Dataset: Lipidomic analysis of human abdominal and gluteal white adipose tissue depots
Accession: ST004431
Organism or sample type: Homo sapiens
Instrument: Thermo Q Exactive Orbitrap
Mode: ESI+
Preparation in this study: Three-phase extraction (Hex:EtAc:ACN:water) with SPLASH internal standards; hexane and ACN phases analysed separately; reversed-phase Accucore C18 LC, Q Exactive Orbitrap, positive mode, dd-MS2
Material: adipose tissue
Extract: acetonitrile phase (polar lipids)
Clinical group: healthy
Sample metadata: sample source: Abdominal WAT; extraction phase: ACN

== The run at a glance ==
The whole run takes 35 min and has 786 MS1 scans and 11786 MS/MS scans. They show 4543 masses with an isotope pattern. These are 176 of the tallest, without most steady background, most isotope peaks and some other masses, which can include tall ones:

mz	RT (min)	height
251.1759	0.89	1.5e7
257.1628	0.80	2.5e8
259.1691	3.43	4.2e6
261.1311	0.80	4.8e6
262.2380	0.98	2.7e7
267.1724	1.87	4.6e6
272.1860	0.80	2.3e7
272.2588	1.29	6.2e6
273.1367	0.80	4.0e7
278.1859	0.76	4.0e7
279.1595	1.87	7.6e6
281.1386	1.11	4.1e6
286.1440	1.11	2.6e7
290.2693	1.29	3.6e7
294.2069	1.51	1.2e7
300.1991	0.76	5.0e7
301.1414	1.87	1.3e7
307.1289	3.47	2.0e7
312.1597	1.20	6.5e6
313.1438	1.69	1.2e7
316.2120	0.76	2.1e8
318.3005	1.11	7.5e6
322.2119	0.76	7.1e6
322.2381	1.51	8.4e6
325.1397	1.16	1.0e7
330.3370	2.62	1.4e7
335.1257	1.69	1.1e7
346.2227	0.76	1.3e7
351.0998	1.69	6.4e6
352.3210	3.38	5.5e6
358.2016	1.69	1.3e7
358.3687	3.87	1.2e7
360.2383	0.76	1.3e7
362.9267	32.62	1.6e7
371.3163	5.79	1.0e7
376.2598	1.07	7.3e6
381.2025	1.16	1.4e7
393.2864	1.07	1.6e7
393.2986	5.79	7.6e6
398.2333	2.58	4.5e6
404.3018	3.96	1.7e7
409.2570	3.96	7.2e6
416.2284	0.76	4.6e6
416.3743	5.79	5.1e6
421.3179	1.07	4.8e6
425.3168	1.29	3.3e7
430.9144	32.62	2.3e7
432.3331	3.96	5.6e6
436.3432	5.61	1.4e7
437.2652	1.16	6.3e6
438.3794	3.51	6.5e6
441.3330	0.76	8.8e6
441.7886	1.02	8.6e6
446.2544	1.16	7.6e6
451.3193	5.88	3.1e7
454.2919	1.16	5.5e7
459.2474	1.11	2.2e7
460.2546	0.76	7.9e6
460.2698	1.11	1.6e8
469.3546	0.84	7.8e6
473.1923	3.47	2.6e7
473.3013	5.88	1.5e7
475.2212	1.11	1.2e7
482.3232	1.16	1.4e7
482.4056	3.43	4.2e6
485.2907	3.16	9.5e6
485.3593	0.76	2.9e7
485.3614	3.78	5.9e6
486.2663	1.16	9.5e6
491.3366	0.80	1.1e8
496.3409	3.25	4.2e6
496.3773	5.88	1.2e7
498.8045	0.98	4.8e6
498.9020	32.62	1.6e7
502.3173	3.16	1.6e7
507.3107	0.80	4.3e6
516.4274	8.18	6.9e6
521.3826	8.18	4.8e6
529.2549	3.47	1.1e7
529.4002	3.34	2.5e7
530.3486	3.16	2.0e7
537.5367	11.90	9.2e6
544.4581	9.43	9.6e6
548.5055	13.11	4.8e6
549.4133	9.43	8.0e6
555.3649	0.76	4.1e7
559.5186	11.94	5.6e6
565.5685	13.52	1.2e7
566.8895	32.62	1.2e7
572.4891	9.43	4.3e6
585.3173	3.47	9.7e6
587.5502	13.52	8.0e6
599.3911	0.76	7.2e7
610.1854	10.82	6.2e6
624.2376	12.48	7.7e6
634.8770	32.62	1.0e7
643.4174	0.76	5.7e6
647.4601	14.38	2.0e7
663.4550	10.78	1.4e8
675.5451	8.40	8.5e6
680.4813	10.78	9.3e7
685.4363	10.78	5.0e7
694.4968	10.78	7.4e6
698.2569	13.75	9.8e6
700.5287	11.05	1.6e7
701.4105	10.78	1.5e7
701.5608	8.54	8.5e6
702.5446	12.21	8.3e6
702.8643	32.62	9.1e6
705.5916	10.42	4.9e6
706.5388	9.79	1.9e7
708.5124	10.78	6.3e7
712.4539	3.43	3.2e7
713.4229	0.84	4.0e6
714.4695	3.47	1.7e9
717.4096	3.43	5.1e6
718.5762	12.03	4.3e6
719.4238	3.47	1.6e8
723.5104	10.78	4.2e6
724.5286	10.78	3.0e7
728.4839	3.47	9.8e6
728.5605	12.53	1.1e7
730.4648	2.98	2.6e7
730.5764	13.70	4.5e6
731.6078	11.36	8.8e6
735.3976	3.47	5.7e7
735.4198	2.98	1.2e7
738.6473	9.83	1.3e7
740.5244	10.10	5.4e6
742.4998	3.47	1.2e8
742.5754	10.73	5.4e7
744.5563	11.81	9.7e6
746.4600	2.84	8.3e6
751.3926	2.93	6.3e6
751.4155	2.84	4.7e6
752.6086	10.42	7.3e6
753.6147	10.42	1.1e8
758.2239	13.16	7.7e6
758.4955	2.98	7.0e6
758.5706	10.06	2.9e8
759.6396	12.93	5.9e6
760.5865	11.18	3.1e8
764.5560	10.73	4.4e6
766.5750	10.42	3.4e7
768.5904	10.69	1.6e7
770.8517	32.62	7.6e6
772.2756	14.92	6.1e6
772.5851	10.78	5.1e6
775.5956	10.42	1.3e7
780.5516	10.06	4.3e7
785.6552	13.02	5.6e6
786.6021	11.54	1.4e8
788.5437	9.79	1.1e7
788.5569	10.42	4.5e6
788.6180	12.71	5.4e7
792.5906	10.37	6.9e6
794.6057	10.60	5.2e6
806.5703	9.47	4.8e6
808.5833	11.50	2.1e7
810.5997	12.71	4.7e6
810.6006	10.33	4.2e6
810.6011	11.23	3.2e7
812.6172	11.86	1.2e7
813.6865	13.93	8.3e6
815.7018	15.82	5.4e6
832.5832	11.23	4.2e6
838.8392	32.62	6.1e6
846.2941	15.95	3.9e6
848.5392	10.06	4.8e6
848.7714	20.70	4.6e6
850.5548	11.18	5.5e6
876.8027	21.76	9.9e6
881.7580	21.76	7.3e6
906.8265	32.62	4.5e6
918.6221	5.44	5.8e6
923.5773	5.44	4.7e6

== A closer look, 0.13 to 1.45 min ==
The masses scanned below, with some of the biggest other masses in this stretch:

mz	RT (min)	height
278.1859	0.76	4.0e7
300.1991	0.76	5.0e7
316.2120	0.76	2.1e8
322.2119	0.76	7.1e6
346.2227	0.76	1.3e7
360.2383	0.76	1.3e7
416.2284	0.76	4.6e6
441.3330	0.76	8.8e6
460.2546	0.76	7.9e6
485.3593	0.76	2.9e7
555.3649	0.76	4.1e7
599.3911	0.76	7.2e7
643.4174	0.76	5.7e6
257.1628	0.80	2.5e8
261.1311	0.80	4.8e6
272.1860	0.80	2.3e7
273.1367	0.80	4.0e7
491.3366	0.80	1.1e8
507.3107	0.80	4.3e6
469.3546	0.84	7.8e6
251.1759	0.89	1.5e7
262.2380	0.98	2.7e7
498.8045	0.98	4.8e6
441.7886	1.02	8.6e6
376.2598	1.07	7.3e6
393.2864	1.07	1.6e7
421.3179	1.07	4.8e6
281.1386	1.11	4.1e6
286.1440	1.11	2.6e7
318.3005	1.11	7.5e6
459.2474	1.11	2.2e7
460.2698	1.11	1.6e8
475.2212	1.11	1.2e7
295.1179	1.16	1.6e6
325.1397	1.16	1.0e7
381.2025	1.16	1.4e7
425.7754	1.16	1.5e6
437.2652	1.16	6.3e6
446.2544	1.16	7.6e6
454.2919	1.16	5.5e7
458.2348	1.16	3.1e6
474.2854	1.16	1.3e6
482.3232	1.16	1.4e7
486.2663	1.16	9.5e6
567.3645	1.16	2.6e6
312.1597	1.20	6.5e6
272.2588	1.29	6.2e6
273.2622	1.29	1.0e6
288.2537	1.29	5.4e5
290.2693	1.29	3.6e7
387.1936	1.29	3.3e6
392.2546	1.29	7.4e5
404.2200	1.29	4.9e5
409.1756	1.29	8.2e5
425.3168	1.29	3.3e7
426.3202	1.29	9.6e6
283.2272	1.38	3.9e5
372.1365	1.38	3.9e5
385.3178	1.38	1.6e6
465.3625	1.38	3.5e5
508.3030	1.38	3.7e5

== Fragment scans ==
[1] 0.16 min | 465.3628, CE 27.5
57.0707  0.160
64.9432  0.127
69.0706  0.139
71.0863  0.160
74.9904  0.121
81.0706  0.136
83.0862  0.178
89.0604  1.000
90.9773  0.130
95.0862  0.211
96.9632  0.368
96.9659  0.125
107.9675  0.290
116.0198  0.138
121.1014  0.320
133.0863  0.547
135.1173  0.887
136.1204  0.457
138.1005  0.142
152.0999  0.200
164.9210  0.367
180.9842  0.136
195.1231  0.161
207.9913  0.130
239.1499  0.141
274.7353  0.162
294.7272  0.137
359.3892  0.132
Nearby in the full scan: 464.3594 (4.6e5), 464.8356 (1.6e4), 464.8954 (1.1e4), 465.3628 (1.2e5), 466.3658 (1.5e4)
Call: Low-mass fragments fit 135.1173 C10H15+, 133.0863 C6H13O3+, 121.1014 C9H13+, 95.0862 C7H11+, 89.0604 C4H9O2+, 83.0862 C6H11+, 81.0706 C6H9+, 69.0706 C5H9+. Possible markers: 133.0863 (polyethylene glycol unit), 89.0604 (polyethylene glycol unit). No confident formula. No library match.

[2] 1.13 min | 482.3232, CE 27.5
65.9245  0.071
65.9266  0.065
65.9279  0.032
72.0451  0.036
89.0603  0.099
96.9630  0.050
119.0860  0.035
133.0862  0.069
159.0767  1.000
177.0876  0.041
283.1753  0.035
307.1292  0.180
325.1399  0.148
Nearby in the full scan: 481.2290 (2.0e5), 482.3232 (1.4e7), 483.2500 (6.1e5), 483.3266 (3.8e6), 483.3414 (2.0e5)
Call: Formula candidates: C25H44N3O6+ 0.57. The first would be C25H43N3O6 as [M+H]+. Assuming C25H44N3O6+: assigned product ions: 325.1399 C15H21N2O6+, 177.0876 C6H13N2O4+, 159.0767 C6H11N2O3+. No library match.

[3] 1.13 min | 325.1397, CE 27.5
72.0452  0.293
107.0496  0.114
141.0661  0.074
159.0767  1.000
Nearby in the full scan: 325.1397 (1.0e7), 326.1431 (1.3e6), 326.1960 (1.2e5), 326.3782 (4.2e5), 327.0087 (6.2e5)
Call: Likely formula C15H20N2O6 ([M+H]+, ion C15H21N2O6+).
Fragment ions:
  159.0767 C6H11N2O3+
  141.0661 C6H9N2O2+
  107.0496 C7H7O+
  72.0452 C3H6NO+

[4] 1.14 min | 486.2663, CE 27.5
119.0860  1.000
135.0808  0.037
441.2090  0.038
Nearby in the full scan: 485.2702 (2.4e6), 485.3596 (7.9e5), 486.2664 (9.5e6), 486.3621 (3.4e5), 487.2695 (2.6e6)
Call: Low-mass fragments fit 119.0860 C9H11+. Formula candidates: C31H36NO4+ 0.11. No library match.

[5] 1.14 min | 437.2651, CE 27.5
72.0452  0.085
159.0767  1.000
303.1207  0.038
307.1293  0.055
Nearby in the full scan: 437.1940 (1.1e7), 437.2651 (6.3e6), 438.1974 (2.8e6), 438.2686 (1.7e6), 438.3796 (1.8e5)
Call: Likely formula C23H36N2O6 ([M+H]+, ion C23H37N2O6+). The spectrum may be mixed.
Fragment ions:
  307.1293 C15H19N2O5+
  159.0767 C6H11N2O3+
  72.0452 C3H6NO+
Structure candidates for C23H36N2O6 [M+H]+, most likely first:
  CC(C)(C)c1cc(CCC(=O)OCCNC(=O)C(=O)NCCO)cc(C(C)(C)C)c1O (in silico) (0.20)
  other (0.80)

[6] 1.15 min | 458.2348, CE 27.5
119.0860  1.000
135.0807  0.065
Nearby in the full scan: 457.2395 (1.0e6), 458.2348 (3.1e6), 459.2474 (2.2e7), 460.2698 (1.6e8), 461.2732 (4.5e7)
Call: Low-mass fragments fit 135.0807 C9H11O+, 119.0860 C9H11+. Formula candidates: C29H32NO4+ 0.13; C17H36N3O11+ 0.09. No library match.

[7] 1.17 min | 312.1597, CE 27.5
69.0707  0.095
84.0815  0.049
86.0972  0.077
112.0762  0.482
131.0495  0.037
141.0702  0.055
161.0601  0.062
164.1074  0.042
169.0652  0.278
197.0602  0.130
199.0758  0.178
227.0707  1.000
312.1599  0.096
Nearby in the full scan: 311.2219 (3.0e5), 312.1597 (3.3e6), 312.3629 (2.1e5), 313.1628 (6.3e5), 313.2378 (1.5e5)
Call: Likely Piperettine, O=C(C=CC=CC=Cc1ccc2c(c1)OCO2)N1CCCCC1 (C19H21NO3, [M+H]+).
Fragment ions:
  312.1599 precursor
  227.0707 C14H11O3+ from *C(=O)C=CC=CC=Cc1ccc2c(c1)OCO2
  199.0758 C13H11O2+ from *C=CC=CC=Cc1ccc2c(c1)OCO2
  197.0602 C13H9O2+
  169.0652 C12H9O+
  164.1074 C10H14NO+ from *C=CC=CC(=O)N1CCCCC1
  161.0601 C10H9O2+
  141.0702 C11H9+
  112.0762 C6H10NO+ from *C(=O)N1CCCCC1
  86.0972 C5H12N+ from *N1CCCCC1
  84.0815 C5H10N+ tetrahydropyridinium (piperidine type)
  69.0707 C5H9+
Structure candidates for C19H21NO3 [M+H]+, most likely first:
  Piperettine, O=C(C=CC=CC=Cc1ccc2c(c1)OCO2)N1CCCCC1 (0.72)
  other (0.28)

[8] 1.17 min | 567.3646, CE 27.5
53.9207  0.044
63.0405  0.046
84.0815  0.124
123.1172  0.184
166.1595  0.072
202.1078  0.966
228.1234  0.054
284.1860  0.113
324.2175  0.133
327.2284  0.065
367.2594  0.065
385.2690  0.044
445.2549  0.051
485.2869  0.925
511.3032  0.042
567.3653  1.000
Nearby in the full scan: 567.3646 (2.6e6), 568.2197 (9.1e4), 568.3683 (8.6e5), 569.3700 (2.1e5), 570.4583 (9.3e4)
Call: Likely formula C30H50N2O8 ([M+H]+, ion C30H51N2O8+).
Fragment ions:
  567.3653 precursor
  511.3032 C26H43N2O8+ loss of C4H8
  485.2869 C24H41N2O8+ loss of C6H10
  445.2549 C21H37N2O8+
  367.2594 C20H35N2O4+
  327.2284 C17H31N2O4+
  324.2175 C18H30NO4+
  284.1860 C15H26NO4+
  228.1234 C11H18NO4+
  202.1078 C9H16NO4+
  166.1595 C11H20N+
  123.1172 C9H15+
  84.0815 C5H10N+

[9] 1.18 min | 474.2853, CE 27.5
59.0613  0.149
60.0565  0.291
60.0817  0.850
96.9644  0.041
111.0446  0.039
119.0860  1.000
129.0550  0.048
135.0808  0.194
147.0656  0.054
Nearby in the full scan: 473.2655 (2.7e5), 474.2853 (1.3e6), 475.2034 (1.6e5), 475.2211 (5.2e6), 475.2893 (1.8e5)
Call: Low-mass fragments fit 147.0656 C6H11O4+, 135.0808 C9H11O+, 119.0860 C9H11+. No confident formula. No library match.

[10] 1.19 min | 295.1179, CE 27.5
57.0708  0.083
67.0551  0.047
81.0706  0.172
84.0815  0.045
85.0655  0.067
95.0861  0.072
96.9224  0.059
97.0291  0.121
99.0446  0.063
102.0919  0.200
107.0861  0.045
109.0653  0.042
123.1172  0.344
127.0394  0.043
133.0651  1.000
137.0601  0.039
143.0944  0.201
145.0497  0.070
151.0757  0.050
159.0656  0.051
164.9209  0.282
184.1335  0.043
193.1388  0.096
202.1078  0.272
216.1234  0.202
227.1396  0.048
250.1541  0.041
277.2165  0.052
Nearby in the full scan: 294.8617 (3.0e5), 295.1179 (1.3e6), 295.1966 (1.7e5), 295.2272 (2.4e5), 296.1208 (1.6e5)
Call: Tentative composition C15H19O6+. The call may need more than this one scan.
Fragment ions:
  159.0656 C7H11O4+
  151.0757 C9H11O2+
  145.0497 C6H9O4+
  133.0651 C9H9O+
  127.0394 C6H7O3+
  123.1172 C9H15+
  109.0653 C7H9O+
  107.0861 C8H11+
  99.0446 C5H7O2+
  97.0291 C5H5O2+
  95.0861 C7H11+
  85.0655 C5H9O+
  81.0706 C6H9+
  67.0551 C5H7+
  57.0708 C4H9+
Structure candidates for C15H18O6 [M+H]+, most likely first:
  COc1cc(O)c2c(c1)C1CC(O)C(O)CC1(C)OC2=O (0.18)
  other (0.82)

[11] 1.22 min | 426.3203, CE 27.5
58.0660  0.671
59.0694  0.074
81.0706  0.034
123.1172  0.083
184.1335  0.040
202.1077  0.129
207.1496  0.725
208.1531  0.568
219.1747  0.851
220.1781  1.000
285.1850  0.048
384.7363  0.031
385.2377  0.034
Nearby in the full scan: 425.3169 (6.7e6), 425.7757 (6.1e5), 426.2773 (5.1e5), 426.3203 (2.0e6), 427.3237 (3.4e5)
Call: The ion is C27H41N2O2+. The selected precursor is its M+1 isotope peak.

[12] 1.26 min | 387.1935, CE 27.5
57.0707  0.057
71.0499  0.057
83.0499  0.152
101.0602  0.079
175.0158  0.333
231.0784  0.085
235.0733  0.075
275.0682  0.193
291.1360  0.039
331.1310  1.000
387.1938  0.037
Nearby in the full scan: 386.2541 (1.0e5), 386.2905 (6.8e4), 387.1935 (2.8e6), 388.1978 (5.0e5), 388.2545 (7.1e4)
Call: Tentative composition C21H27N2O5+.
Fragment ions:
  387.1938 precursor
  331.1310 C17H19N2O5+ loss of C4H8
  101.0602 C5H9O2+
  83.0499 C5H7O+
  71.0499 C4H7O+
  57.0707 C4H9+

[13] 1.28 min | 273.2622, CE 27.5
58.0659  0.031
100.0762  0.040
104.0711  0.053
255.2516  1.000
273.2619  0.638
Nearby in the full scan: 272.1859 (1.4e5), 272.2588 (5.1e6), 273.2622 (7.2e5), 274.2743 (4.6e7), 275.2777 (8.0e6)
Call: The ion is C16H34NO2+. The selected precursor is its M+1 isotope peak.

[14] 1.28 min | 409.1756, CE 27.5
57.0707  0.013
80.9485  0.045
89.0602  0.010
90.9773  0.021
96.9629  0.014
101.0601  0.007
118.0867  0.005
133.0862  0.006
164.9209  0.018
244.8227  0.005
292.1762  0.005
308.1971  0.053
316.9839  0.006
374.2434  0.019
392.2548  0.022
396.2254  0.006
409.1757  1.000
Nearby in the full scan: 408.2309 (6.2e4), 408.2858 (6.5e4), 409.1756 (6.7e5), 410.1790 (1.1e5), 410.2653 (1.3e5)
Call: Appears at about the same time as scan 12, and the two masses fit one molecule, C21H26N2O5, as [M+H]+ there and [M+Na]+ here. That would make the ion C21H26N2NaO5+.

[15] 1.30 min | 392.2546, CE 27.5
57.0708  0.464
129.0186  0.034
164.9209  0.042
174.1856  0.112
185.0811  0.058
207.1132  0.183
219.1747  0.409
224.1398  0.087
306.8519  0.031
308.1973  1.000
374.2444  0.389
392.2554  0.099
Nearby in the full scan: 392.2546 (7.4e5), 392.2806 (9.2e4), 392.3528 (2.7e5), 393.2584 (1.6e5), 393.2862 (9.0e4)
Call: Likely formula C21H33N3O4 ([M+H]+, ion C21H34N3O4+).
Fragment ions:
  392.2554 precursor
  374.2444 C21H32N3O3+ loss of H2O
  308.1973 C16H26N3O3+ loss of C5H8O
  224.1398 C11H18N3O2+
  219.1747 C15H23O+
  207.1132 C11H15N2O2+
  185.0811 C9H13O4+
  174.1856 C10H24NO+
  57.0708 C4H9+
Structure candidates for C21H33N3O4 [M+H]+, most likely first:
  CC(C)(C)C(=O)Nc1cc(NC(=O)C(C)(C)C)c(O)c(NC(=O)C(C)(C)C)c1 (in silico) (0.19)
  other (0.81)

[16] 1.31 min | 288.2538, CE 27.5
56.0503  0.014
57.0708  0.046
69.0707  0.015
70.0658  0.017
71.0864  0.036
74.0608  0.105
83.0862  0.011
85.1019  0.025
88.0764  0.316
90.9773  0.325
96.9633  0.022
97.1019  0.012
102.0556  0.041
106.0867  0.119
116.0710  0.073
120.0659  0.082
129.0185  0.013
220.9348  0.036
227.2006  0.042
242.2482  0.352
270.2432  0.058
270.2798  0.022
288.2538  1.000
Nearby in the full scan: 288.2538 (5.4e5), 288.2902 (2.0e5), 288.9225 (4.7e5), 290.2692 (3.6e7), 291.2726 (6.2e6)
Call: [M+H]+ of C16H33NO3; a weak lead is CCCCCCCCCCCCCNC(CO)C(=O)O or something close to it. Likely class: Carboxylic acids and derivatives.
Fragment ions:
  288.2538 precursor
  270.2432 C16H32NO2+ loss of H2O
  242.2482 C15H32NO+ loss of CH2O2
  227.2006 C14H27O2+ loss of C2H7NO
  120.0659 C4H10NO3+
  116.0710 C5H10NO2+
  106.0867 C4H12NO2+
  102.0556 C4H8NO2+
  88.0764 C4H10NO+
  85.1019 C6H13+
  74.0608 C3H8NO+
  71.0864 C5H11+
  70.0658 C4H8N+
  69.0707 C5H9+
  57.0708 C4H9+
  56.0503 C3H6N+

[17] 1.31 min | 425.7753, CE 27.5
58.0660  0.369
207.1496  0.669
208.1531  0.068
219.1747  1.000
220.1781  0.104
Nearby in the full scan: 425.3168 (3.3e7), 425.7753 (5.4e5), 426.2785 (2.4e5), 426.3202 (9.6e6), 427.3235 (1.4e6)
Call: Likely multiply charged ion. This ion alone may not settle the call. The spectrum may be mixed.

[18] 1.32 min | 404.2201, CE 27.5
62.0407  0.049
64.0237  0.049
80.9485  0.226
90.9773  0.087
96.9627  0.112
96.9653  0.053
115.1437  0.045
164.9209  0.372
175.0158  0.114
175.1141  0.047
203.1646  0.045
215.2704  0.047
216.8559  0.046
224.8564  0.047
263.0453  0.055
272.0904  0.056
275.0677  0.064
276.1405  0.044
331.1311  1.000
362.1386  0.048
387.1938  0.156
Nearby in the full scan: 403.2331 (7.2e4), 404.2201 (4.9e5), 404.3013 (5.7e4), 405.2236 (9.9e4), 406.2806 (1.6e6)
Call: Appears at about the same time as scan 12, and together they fit one molecule, C21H26N2O5, as [M+H]+ there and [M+NH4]+ here. That would make the ion C21H30N3O5+.
Fragment ions:
  387.1938 C21H27N2O5+ loss of NH3
  331.1311 C17H19N2O5+ loss of C4H11N
  275.0677 C13H11N2O5+
  203.1646 C11H23O3+

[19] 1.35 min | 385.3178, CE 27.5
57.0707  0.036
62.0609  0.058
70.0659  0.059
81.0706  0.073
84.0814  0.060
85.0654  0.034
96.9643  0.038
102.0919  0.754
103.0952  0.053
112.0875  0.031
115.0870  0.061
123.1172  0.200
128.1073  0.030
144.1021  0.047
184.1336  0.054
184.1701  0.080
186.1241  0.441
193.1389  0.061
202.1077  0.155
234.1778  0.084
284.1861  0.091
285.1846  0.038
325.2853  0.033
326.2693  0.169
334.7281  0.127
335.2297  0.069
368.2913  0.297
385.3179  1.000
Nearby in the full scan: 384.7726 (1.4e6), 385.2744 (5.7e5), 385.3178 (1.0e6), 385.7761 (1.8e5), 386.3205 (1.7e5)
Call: [M+H]+ of C20H40N4O3; a weak lead is Ethyl lauroyl arginate, CCCCCCCCCCCC(=O)NC(CCCN=C(N)N)C(=O)OCC or something close to it.
Fragment ions:
  385.3179 precursor
  368.2913 C20H38N3O3+ loss of NH3
  326.2693 C19H36NO3+ loss of CH5N3
  325.2853 C19H37N2O2+ loss of CH4N2O
  186.1241 C8H16N3O2+
  184.1701 C11H22NO+
  184.1336 C10H18NO2+
  144.1021 C7H14NO2+
  128.1073 C7H14NO+
  123.1172 C9H15+
  115.0870 C5H11N2O+
  112.0875 C5H10N3+
  102.0919 C5H12NO+
  85.0654 C5H9O+
  84.0814 C5H10N+
  81.0706 C6H9+
  70.0659 C4H8N+
  62.0609 C2H8NO+
  57.0707 C4H9+

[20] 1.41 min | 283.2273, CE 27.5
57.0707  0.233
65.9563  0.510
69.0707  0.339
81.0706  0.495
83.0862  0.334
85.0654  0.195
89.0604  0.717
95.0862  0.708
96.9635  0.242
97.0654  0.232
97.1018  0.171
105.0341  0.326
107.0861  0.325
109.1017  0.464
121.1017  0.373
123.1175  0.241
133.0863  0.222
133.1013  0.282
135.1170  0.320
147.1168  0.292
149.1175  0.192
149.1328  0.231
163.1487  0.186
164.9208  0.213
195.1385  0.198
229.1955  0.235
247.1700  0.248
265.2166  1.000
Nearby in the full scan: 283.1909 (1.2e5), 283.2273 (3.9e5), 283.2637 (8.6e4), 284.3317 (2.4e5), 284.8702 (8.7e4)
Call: Likely formula C17H30O3 ([M+H]+, ion C17H31O3+).
Fragment ions:
  265.2166 C17H29O2+ loss of H2O
  229.1955 C17H25+ loss of 3 H2O
  195.1385 C12H19O2+ loss of C5H12O
  163.1487 C12H19+
  149.1328 C11H17+
  149.1175 C7H17O3+
  147.1168 C11H15+
  135.1170 C10H15+
  133.1013 C10H13+
  123.1175 C9H15+
  121.1017 C9H13+
  109.1017 C8H13+
  107.0861 C8H11+
  105.0341 C7H5O+
  97.1018 C7H13+
  97.0654 C6H9O+
  95.0862 C7H11+
  85.0654 C5H9O+
  83.0862 C6H11+
  81.0706 C6H9+
  69.0707 C5H9+
  57.0707 C4H9+

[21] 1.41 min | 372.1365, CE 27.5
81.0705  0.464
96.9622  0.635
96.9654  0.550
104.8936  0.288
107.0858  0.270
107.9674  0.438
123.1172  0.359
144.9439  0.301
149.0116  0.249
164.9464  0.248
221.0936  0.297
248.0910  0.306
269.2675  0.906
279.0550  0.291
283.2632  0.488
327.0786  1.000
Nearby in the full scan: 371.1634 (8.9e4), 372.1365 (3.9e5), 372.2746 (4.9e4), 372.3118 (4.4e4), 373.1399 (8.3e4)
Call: Mass differences fit C2H7N to 327.0786. Low-mass fragments fit 123.1172 C9H15+, 107.0858 C8H11+, 81.0705 C6H9+. No confident formula. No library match.

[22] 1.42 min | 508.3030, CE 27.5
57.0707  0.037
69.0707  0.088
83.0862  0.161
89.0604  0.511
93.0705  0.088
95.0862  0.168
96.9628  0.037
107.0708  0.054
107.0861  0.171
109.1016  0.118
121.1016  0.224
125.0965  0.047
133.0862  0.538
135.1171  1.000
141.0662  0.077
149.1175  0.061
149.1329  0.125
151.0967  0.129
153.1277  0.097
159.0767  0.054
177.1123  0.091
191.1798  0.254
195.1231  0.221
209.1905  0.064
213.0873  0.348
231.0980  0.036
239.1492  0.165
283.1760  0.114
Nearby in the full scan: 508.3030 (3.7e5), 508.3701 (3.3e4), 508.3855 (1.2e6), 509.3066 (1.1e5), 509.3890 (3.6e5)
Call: Formula candidates: C26H42N3O7+ 0.59. The first would be C26H41N3O7 as [M+H]+. Assuming C26H42N3O7+: assigned ions: 283.1760 C12H27O7+, 239.1492 C10H23O6+, 213.0873 C9H13N2O4+, 209.1905 C14H25O+, 195.1231 C8H19O5+, 191.1798 C14H23+, 159.0767 C6H11N2O3+, 153.1277 C10H17O+, 151.0967 C6H15O4+, 149.1329 C11H17+, 149.1175 C7H17O3+, 141.0662 C6H9N2O2+, 135.1171 C10H15+, 125.0965 C8H13O+, 121.1016 C9H13+, 109.1016 C8H13+, 107.0861 C8H11+, 107.0708 C4H11O3+, 95.0862 C7H11+, 93.0705 C7H9+, 83.0862 C6H11+, 69.0707 C5H9+. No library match. The spectrum may be mixed.

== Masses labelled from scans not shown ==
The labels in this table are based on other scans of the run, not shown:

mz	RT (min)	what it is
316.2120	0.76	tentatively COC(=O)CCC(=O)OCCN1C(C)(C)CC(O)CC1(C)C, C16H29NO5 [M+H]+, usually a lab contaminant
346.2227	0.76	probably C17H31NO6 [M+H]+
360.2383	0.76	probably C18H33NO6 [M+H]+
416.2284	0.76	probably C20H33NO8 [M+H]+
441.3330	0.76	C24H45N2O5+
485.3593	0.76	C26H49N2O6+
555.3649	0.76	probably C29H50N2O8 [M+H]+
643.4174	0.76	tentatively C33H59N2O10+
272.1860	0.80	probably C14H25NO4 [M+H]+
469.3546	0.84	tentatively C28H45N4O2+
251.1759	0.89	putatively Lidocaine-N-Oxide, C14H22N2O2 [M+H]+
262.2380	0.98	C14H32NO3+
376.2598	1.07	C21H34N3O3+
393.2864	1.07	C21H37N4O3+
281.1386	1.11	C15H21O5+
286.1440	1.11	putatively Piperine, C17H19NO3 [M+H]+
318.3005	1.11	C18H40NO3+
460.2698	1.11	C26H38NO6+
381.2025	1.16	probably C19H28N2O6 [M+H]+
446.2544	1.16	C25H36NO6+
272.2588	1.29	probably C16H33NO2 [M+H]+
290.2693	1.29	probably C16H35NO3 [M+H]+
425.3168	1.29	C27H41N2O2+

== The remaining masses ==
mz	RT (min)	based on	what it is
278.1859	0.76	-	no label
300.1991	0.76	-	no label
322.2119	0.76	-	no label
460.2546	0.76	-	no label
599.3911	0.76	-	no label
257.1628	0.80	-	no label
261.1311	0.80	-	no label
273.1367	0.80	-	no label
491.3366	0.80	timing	probably [M+Na]+ of the molecule that gives 469.3546 (tentatively C28H44N4O2)
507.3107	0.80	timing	probably [M+K]+ of the molecule that gives 469.3546 (tentatively C28H44N4O2)
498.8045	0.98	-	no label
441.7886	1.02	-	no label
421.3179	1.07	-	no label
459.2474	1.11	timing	probably [M+Na]+ of the molecule that gives 437.2652 (C23H36N2O6)
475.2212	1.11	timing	probably [M+K]+ of the molecule that gives 437.2652 (C23H36N2O6)
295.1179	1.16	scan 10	tentatively C15H19O6+
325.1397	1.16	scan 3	probably C15H20N2O6 [M+H]+
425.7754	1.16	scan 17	probably a multiply charged ion
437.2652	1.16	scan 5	probably C23H36N2O6 [M+H]+ (the spectrum may be mixed)
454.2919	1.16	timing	probably [M+NH4]+ of the molecule that gives 437.2652 (C23H36N2O6)
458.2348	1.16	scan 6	no label
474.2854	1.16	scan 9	no label
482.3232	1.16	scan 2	no label
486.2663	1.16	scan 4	no label
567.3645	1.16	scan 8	probably C30H50N2O8 [M+H]+
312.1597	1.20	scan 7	likely Piperettine, C19H21NO3 [M+H]+
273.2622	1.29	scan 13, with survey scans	probably an isotope peak of 272.2588
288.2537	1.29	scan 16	tentatively CCCCCCCCCCCCCNC(CO)C(=O)O or an isomer, C16H33NO3 [M+H]+, though it lies in a PEG-type series
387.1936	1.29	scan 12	tentatively C21H27N2O5+, which with 409.1756 and 404.2200 fits [M+H]+ of C21H26N2O5
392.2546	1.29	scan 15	probably C21H33N3O4 [M+H]+
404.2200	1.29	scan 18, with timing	probably [M+NH4]+ of the molecule that gives 387.1936 (tentatively C21H26N2O5)
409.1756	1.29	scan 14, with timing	probably [M+Na]+ of the molecule that gives 387.1936 (tentatively C21H26N2O5)
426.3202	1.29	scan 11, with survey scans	probably an isotope peak of 425.3168
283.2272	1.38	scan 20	probably C17H30O3 [M+H]+
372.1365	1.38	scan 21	no label
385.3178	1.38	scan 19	tentatively Ethyl lauroyl arginate or an isomer, C20H40N4O3 [M+H]+
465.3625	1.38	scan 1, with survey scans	probably an isotope peak of 464.3590
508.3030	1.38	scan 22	no label

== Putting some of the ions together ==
- At 0.84 min, 3 masses probably come from one molecule, C28H44N4O2: 469.3546 [M+H]+, 491.3366 [M+Na]+ and 507.3107 [M+K]+.
- At 1.16 min, 4 masses probably come from one molecule, C23H36N2O6: 437.2652 [M+H]+, 459.2474 [M+Na]+, 454.2919 [M+NH4]+ and 475.2212 [M+K]+.
- At 1.29 min, 3 masses probably come from one molecule, C21H26N2O5: 387.1936 [M+H]+, 409.1756 [M+Na]+ and 404.2200 [M+NH4]+.